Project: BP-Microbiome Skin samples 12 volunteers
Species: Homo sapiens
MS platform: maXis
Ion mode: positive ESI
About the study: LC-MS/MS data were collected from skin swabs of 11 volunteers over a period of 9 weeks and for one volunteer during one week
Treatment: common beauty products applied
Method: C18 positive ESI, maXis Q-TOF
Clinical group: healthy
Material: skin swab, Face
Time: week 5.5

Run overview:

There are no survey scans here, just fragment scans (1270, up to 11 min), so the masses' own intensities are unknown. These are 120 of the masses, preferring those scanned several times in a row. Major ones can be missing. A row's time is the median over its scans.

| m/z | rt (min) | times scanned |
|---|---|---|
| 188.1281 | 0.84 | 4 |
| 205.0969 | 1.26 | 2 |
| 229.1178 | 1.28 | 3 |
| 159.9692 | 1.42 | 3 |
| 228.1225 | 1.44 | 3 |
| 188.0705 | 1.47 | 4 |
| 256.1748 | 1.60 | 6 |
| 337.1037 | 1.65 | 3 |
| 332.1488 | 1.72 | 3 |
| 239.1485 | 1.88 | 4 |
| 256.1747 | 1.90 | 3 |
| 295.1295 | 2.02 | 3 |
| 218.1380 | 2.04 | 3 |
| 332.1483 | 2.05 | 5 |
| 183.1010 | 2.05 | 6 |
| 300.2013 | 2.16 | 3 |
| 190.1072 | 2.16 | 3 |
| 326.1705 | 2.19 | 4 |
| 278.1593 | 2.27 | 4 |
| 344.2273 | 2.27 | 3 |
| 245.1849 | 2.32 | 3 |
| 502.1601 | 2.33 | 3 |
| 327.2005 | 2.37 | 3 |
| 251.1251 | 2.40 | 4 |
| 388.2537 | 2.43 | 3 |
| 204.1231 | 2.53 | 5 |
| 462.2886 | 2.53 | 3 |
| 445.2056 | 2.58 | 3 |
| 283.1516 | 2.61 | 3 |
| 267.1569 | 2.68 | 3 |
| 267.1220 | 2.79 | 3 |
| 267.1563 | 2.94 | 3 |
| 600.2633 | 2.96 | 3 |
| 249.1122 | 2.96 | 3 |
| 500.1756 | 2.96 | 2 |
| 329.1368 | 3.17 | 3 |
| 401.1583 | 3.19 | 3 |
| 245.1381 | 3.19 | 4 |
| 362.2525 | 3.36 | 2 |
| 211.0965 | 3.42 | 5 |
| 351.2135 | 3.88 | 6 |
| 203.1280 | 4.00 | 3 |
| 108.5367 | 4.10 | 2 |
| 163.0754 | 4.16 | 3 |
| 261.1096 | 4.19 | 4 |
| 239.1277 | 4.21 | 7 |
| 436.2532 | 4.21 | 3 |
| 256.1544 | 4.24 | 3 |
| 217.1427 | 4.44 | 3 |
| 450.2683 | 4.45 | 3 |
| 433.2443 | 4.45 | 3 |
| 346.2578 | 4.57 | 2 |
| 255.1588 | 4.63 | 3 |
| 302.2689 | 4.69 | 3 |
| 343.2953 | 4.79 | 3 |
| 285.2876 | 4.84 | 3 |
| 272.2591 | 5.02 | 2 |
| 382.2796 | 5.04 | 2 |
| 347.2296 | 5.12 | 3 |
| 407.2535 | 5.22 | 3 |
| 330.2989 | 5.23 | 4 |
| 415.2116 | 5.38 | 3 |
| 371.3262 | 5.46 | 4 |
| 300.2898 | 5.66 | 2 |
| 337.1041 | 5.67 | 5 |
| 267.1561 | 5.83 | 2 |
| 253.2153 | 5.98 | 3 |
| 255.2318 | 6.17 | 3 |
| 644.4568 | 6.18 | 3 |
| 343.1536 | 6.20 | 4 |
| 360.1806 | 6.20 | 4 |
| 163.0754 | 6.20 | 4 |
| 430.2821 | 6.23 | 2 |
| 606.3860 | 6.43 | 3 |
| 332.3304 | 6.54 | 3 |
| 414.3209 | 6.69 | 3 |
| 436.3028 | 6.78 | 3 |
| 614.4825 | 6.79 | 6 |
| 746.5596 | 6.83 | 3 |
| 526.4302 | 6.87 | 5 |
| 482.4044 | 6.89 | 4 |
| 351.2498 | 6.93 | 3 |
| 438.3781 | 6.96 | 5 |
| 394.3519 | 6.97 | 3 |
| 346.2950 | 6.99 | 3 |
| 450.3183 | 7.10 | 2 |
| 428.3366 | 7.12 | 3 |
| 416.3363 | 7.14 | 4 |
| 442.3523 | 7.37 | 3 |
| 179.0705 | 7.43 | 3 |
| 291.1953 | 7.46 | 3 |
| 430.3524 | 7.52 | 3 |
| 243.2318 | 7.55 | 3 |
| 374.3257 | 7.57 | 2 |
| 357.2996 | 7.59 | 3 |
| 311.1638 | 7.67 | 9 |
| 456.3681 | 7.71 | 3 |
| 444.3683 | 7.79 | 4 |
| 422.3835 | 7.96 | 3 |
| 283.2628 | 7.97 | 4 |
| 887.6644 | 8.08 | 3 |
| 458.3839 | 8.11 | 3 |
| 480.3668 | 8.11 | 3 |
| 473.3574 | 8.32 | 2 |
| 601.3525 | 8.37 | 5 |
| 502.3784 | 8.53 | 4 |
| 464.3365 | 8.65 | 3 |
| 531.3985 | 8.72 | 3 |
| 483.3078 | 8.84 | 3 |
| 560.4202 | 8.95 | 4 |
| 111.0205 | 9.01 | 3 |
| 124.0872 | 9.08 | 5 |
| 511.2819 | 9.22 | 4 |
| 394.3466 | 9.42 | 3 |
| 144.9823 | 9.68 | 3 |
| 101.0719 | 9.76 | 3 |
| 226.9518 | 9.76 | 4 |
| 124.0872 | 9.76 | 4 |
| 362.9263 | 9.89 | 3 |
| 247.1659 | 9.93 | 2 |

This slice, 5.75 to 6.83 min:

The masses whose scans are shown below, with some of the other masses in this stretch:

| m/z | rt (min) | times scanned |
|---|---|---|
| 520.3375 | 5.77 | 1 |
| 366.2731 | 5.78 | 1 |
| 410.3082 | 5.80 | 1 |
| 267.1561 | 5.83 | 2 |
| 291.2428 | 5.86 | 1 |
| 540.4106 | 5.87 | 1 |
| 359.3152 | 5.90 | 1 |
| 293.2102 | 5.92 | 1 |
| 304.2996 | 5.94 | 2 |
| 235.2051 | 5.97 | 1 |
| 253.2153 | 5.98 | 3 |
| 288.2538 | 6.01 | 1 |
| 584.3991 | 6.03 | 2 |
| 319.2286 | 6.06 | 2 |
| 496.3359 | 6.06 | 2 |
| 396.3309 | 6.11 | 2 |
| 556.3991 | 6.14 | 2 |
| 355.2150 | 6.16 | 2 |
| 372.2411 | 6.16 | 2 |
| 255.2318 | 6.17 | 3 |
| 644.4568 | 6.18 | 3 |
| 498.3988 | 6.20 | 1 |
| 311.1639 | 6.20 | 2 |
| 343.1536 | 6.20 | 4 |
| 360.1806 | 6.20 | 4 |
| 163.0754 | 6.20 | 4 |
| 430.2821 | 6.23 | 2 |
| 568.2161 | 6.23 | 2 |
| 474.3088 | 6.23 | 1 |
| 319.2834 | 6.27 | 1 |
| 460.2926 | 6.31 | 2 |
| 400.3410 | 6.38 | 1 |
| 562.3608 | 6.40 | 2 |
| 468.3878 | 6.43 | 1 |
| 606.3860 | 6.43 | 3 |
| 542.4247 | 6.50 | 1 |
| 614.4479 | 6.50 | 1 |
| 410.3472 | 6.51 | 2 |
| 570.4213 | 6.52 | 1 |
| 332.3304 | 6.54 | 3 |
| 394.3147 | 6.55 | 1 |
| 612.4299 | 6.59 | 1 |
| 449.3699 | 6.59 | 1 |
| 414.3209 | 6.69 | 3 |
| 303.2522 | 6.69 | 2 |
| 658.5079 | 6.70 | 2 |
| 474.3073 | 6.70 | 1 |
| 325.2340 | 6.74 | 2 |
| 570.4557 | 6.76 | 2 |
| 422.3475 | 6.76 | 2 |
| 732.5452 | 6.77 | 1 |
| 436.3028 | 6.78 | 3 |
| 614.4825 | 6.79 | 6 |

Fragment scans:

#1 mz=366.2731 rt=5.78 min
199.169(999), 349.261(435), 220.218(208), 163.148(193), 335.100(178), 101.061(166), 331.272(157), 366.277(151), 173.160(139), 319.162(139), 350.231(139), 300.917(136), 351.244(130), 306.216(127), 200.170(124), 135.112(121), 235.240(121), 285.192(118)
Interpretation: By mass alone: 135.112 C5H15N2O2+, 101.061 C5H9O2+.

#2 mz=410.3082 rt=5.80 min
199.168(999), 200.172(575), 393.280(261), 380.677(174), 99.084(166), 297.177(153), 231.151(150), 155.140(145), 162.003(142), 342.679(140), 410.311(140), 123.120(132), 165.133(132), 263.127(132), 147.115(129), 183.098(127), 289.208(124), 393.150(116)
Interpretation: Tentative composition C20H44NO7+. A better scan would help confirm this. Some main peaks are unassigned, so the spectrum may be mixed.

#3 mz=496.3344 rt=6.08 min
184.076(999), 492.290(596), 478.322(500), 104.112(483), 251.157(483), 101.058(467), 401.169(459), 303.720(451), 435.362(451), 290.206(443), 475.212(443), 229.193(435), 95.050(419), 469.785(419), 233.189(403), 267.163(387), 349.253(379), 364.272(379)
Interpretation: Neutral losses: H2O to 478.322. By mass alone: 95.050 C6H7O+.

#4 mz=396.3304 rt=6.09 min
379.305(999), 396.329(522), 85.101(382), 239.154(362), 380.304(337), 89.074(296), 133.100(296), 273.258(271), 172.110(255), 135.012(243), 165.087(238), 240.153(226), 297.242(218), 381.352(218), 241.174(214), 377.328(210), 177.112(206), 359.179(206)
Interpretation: Neutral losses: NH3 to 379.305. By mass alone: 85.101 C6H13+.

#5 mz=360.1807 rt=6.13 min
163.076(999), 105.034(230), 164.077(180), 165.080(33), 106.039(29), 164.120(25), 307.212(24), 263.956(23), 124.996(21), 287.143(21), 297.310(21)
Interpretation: The ion is C20H26NO5+. A better scan would help confirm this. (p = 0.92).
Assigned peaks: 163.076 C10H11O2+ (loss of C10H15NO3); 105.034 C7H5O+

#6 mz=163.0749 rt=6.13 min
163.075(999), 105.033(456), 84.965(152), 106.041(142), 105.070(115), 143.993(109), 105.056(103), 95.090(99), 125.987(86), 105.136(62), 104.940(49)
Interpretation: Tentative composition C10H11O2+. (p = 0.71).
Candidates for C10H10O2 [M+H]+, with the chance of each: 0.22 3-oxatricyclo[5.2.1.01,5]dec-8-en-2-ylidenemethanone, O=C=C1OCC2CC3C=CC12C3; 0.11 Benzoylacetone, CC(=O)CC(=O)c1ccccc1; 0.10 1-(7-methoxycyclohepta-1,3,4,6-tetraen-1-yl)ethanone, COC1=CC=C=CC=C1C(C)=O; 0.08 Allyl benzoate, C=CCOC(=O)c1ccccc1; 0.49 other
Assigned peaks: 163.075 precursor; 105.070 C8H9+ (loss of C2H2O2); 105.033 C7H5O+ (loss of C3H6O)

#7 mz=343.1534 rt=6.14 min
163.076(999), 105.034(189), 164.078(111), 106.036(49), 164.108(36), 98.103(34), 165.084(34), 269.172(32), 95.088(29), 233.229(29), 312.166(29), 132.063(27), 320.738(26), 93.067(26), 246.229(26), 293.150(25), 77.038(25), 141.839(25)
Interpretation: Tentatively Di(propylene glycol) dibenzoate, CC(COCC(C)OC(=O)c1ccccc1)OC(=O)c1ccccc1 (C20H22O5, [M+H]+). A better scan would help confirm this. (p = 0.56).
Candidates for C20H22O5 [M+H]+, with the chance of each: 0.56 Di(propylene glycol) dibenzoate, CC(COCC(C)OC(=O)c1ccccc1)OC(=O)c1ccccc1; 0.07 2-(2-benzoyloxypropoxy)propyl benzoate, CC(COC(=O)c1ccccc1)OCC(C)OC(=O)c1ccccc1; 0.05 3-(3-benzoyloxypropoxy)propyl benzoate, O=C(OCCCOCCCOC(=O)c1ccccc1)c1ccccc1; 0.32 other
Assigned peaks: 163.076 C10H11O2+ (loss of C10H12O3); 105.034 C7H5O+

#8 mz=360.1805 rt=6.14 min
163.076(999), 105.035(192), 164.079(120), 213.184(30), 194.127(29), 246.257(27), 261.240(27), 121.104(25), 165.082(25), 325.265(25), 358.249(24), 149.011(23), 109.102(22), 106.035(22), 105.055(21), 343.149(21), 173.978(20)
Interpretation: Appears at about the same time as scan 7, and the two masses fit one molecule, C20H22O5, as [M+H]+ there and [M+NH4]+ here. The ion is then C20H26NO5+.
Assigned peaks: 163.076 C10H11O2+ (loss of C10H15NO3)

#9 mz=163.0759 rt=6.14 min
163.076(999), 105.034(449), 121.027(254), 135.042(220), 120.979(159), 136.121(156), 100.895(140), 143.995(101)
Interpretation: Tentative composition C10H11O2+. (p = 0.82).
Candidates for C10H10O2 [M+H]+, with the chance of each: 0.20 1-(7-oxabicyclo[4.1.0]hepta-1,3,5-trien-2-yl)butan-1-one, CCCC(=O)c1cccc2c1O2; 0.05 2,3-dihydro-1,6-benzodioxocine, C1=COc2ccccc2OCC1; 0.04 Benzoylacetone, CC(=O)CC(=O)c1ccccc1; 0.04 Allyl benzoate, C=CCOC(=O)c1ccccc1; 0.67 other
Assigned peaks: 163.076 precursor; 135.042 C8H7O2+ (loss of C2H4); 121.027 C7H5O2+ (loss of C3H6); 105.034 C7H5O+ (loss of C3H6O)

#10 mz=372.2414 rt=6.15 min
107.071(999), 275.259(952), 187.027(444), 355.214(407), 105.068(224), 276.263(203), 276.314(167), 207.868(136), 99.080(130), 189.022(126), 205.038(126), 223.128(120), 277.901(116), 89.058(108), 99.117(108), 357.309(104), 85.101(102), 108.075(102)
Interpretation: [M+NH4]+ of C16H34O6S; a weak lead is 2-(2-dodecoxyethoxy)ethyl hydrogen sulfate, CCCCCCCCCCCCOCCOCCOS(=O)(=O)O or something close to it. A better scan would help confirm this. (p = 0.62).
Assigned peaks: 355.214 C16H35O6S+ (loss of NH3); 275.259 C16H35O3+ (loss of H3NO3S); 187.027 C4H11O6S+ (loss of C12H27N); 107.071 C4H11O3+; 105.068 C8H9+; 99.117 C7H15+; 99.080 C6H11O+; 85.101 C6H13+

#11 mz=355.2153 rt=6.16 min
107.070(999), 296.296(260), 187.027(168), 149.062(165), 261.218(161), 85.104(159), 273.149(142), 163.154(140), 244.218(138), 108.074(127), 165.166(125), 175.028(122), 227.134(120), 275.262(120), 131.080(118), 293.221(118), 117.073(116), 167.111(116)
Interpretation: Comes out with scan 10, and the two masses fit one molecule, C16H34O6S, as [M+NH4]+ there and [M+H]+ here. That would make the ion C16H35O6S+.

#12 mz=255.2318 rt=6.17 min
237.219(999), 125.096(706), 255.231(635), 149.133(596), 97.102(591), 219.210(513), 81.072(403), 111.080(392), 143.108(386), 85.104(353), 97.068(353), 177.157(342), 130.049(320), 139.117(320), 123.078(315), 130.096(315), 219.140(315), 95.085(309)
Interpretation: The ion is C16H31O2+. Some main peaks are unassigned, so the spectrum may be mixed.

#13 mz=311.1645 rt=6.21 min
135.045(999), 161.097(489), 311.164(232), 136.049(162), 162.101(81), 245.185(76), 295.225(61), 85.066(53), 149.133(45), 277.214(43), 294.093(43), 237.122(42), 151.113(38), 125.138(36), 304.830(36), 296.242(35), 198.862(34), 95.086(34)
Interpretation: Likely Avobenzone, COc1ccc(C(=O)CC(=O)c2ccc(C(C)(C)C)cc2)cc1 (C20H22O3, [M+H]+). (p = 0.80). Class: Linear 1,3-diarylpropanoids. A better scan would help confirm this.
Candidates for C20H22O3 [M+H]+, with the chance of each: 0.80 Avobenzone, COc1ccc(C(=O)CC(=O)c2ccc(C(C)(C)C)cc2)cc1; 0.20 other
Assigned peaks: 311.164 precursor; 161.097 C11H13O+ from *C(=O)c1ccc(C(C)(C)C)cc1; 149.133 C11H17+ (loss of C9H6O3); 135.045 C8H7O2+ methylenedioxybenzyl or methoxybenzoyl; 85.066 C5H9O+

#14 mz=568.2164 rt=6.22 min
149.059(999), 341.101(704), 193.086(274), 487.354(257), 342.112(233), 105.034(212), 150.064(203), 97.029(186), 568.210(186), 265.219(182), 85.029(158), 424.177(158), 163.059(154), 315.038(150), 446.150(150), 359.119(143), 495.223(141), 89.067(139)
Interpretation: By mass alone: 85.029 C4H5O2+. Candidate ion formulas, none certain: C28H35NNaO10+ 0.08.

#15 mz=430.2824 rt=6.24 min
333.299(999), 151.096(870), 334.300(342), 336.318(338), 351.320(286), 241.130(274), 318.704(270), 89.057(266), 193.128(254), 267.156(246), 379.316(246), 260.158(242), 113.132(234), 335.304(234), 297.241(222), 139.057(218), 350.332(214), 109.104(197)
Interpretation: The ion is C19H44NO7S+. A better scan would help confirm this.

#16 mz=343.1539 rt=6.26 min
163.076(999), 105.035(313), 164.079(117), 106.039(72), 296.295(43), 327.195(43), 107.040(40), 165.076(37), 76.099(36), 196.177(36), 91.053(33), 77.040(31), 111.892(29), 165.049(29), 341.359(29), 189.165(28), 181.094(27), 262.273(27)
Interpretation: [M+H]+ of C20H22O5; probably Di(propylene glycol) dibenzoate, CC(COCC(C)OC(=O)c1ccccc1)OC(=O)c1ccccc1 or a near isomer. A better scan would help confirm this. (p = 0.70).
Candidates for C20H22O5 [M+H]+, with the chance of each: 0.47 Di(propylene glycol) dibenzoate, CC(COCC(C)OC(=O)c1ccccc1)OC(=O)c1ccccc1; 0.05 2-(2-benzoyloxypropoxy)propyl benzoate, CC(COC(=O)c1ccccc1)OCC(C)OC(=O)c1ccccc1; 0.05 3-(3-benzoyloxypropoxy)propyl benzoate, O=C(OCCCOCCCOC(=O)c1ccccc1)c1ccccc1; 0.43 other
Assigned peaks: 163.076 C10H11O2+ (loss of C10H12O3); 105.035 C7H5O+

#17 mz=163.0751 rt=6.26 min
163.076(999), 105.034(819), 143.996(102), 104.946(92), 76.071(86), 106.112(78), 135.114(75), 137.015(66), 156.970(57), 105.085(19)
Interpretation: The ion is C10H11O2+. May be an in-source fragment. (p = 0.95).
Assigned peaks: 163.076 precursor; 105.034 C7H5O+ (loss of C3H6O)

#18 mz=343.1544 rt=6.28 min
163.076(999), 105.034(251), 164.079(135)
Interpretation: Tentatively Di(propylene glycol) dibenzoate, CC(COCC(C)OC(=O)c1ccccc1)OC(=O)c1ccccc1 (C20H22O5, [M+H]+). (p = 0.61).
Candidates for C20H22O5 [M+H]+, with the chance of each: 0.61 Di(propylene glycol) dibenzoate, CC(COCC(C)OC(=O)c1ccccc1)OC(=O)c1ccccc1; 0.11 2-(2-benzoyloxypropoxy)propyl benzoate, CC(COC(=O)c1ccccc1)OCC(C)OC(=O)c1ccccc1; 0.10 3-(3-benzoyloxypropoxy)propyl benzoate, O=C(OCCCOCCCOC(=O)c1ccccc1)c1ccccc1; 0.09 2-(1-benzoyloxypropan-2-yloxy)propyl benzoate, CC(COC(=O)c1ccccc1)OC(C)COC(=O)c1ccccc1; 0.09 other
Assigned peaks: 163.076 C10H11O2+ (loss of C10H12O3); 105.034 C7H5O+

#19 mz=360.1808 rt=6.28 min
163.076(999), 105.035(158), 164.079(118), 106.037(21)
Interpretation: Appears at about the same time as scan 16, and the two masses fit one molecule, C20H22O5, as [M+H]+ there and [M+NH4]+ here. Tentatively Di(propylene glycol) dibenzoate, CC(COCC(C)OC(=O)c1ccccc1)OC(=O)c1ccccc1 (C20H22O5, [M+NH4]+). (p = 0.63). Class: Benzene and substituted derivatives.
Candidates for C20H22O5 [M+NH4]+, with the chance of each: 0.63 Di(propylene glycol) dibenzoate, CC(COCC(C)OC(=O)c1ccccc1)OC(=O)c1ccccc1; 0.14 2-(2-benzoyloxypropoxy)propyl benzoate, CC(COC(=O)c1ccccc1)OCC(C)OC(=O)c1ccccc1; 0.06 2-(1-benzoyloxypropan-2-yloxy)propyl benzoate, CC(COC(=O)c1ccccc1)OC(C)COC(=O)c1ccccc1; 0.04 3-(3-benzoyloxypropoxy)propyl benzoate, O=C(OCCCOCCCOC(=O)c1ccccc1)c1ccccc1; 0.13 other
Assigned peaks: 163.076 C10H11O2+ (loss of C10H15NO3); 105.035 C7H5O+

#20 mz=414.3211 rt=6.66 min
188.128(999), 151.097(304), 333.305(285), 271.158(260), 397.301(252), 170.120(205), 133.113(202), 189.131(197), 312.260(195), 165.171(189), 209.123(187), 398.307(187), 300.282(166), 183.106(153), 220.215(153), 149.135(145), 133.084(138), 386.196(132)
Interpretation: Candidate ion formulas, none certain: C23H44NO5+ 0.15.

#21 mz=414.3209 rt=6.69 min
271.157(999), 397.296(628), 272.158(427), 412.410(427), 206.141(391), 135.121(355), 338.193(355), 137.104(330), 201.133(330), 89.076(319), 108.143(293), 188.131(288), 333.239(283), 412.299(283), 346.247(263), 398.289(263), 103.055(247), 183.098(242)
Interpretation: Neutral losses: NH3 to 397.296. By mass alone: 103.055 C8H7+.

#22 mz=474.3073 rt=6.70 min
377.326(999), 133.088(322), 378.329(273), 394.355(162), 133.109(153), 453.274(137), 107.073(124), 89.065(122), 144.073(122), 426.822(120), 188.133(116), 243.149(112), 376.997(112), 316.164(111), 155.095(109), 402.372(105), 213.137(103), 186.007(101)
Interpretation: Tentative composition C21H48NO8S+. A better scan would help confirm this. (p = 0.78).
Assigned peaks: 377.326 C21H45O5+ (loss of H3NO3S); 186.007 C3H8NO6S+

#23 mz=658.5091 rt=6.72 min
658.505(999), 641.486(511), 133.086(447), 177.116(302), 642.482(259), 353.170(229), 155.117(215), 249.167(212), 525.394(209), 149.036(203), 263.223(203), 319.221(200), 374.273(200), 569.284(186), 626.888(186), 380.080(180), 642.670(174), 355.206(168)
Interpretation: Tentative composition C33H72NO11+. A better scan would help confirm this.

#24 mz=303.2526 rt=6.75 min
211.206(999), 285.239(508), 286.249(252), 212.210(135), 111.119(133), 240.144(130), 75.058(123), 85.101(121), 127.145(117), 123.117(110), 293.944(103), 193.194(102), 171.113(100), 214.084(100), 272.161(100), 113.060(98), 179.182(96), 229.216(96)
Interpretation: A weak lead: MG 14:0, C17H34O4, [M+H]+. (p = 0.56).
Assigned peaks: 229.216 C14H29O2+ (loss of C3H6O2); 211.206 C14H27O+ (loss of C3H8O3); 193.194 C14H25+; 123.117 C9H15+; 113.060 C6H9O2+; 85.101 C6H13+

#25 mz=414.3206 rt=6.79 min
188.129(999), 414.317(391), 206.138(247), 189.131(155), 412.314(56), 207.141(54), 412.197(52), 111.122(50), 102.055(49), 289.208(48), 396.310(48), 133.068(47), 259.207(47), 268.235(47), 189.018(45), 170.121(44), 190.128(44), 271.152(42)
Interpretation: Candidate ion formulas, none certain: C23H44NO5+ 0.83. The first would be C23H43NO5 as [M+H]+. Assuming C23H44NO5+: assigned ions: 396.310 C23H42NO4+, 271.152 C14H23O5+, 206.138 C9H20NO4+, 188.129 C9H18NO3+, 102.055 C4H8NO2+.

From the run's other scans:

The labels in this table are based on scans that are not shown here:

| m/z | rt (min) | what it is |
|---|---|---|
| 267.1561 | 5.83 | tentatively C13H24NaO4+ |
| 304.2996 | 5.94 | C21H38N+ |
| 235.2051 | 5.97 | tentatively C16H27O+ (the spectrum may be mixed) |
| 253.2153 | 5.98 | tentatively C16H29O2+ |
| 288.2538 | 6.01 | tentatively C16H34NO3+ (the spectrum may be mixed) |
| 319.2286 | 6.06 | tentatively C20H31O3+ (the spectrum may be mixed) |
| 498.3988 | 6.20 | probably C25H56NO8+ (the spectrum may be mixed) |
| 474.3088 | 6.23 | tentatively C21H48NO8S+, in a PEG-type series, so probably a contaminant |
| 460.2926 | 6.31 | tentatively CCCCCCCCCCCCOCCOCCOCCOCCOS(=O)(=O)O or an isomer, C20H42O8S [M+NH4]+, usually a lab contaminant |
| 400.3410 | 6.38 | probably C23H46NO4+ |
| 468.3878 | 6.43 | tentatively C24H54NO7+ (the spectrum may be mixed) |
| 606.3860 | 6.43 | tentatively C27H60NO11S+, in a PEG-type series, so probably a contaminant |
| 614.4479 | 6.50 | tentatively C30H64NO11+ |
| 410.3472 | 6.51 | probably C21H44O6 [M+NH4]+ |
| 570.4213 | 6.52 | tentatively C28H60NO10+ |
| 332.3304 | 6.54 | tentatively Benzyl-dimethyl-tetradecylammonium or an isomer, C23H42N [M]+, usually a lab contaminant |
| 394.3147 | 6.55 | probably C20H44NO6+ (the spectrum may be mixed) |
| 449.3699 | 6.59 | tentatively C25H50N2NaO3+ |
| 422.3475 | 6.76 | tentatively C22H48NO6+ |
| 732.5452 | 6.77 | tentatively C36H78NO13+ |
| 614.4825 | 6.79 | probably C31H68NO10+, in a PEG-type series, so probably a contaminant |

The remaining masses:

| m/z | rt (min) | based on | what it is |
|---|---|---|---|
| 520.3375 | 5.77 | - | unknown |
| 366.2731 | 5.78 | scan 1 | unknown |
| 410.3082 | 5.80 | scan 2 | tentatively C20H44NO7+ (the spectrum may be mixed) |
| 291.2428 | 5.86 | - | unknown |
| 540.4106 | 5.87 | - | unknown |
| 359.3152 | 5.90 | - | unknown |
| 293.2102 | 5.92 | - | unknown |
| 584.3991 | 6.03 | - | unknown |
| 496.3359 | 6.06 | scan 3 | unknown |
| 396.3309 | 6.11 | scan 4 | unknown |
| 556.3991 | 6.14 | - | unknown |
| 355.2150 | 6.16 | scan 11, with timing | probably [M+H]+ of the molecule that gives 372.2411 (tentatively 2-(2-dodecoxyethoxy)ethyl hydrogen sulfate or an isomer), usually a lab contaminant |
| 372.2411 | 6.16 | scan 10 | tentatively 2-(2-dodecoxyethoxy)ethyl hydrogen sulfate or an isomer, C16H34O6S [M+NH4]+, usually a lab contaminant |
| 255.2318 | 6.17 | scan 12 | probably C16H31O2+ (the spectrum may be mixed) |
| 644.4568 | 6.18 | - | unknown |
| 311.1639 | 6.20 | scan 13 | likely Avobenzone, C20H22O3 [M+H]+ |
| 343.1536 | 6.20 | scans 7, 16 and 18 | likely Di(propylene glycol) dibenzoate or an isomer, C20H22O5 [M+H]+, usually a lab contaminant |
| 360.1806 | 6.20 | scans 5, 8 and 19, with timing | probably [M+NH4]+ of the molecule that gives 343.1536 (likely Di(propylene glycol) dibenzoate or an isomer), usually a lab contaminant |
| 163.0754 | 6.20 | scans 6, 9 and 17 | tentatively C10H11O2+ |
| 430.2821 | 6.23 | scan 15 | probably C19H44NO7S+, in a PEG-type series, so probably a contaminant |
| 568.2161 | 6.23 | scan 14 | unknown |
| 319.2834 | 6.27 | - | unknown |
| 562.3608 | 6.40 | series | probably a PEG-type polymer or detergent, one of a series 44.026 Da apart in neutral mass |
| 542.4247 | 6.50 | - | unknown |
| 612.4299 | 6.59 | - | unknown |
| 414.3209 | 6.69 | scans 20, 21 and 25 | unknown |
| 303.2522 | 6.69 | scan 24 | tentatively MG 14:0, C17H34O4 [M+H]+ |
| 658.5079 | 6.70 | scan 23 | tentatively C33H72NO11+, in a PEG-type series, so probably a contaminant |
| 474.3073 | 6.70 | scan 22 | tentatively C21H48NO8S+, in a PEG-type series, so probably a contaminant |
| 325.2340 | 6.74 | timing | probably [M+Na]+ of the molecule that gives 303.2522 (tentatively MG 14:0) |
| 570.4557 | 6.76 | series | probably a PEG-type polymer or detergent, one of a series 44.026 Da apart in neutral mass |
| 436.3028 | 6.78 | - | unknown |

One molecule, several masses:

- At 6.16 min, 2 masses probably come from one molecule, tentatively 2-(2-dodecoxyethoxy)ethyl hydrogen sulfate or an isomer (C16H34O6S), usually a lab contaminant: 372.2411 [M+NH4]+ and 355.2150 [M+H]+.
- At 6.20 min, 2 masses probably come from one molecule, likely Di(propylene glycol) dibenzoate or an isomer (C20H22O5), usually a lab contaminant: 343.1536 [M+H]+ and 360.1806 [M+NH4]+.
- At 6.69 min, 2 masses probably come from one molecule, tentatively MG 14:0 (C17H34O4): 303.2522 [M+H]+ and 325.2340 [M+Na]+.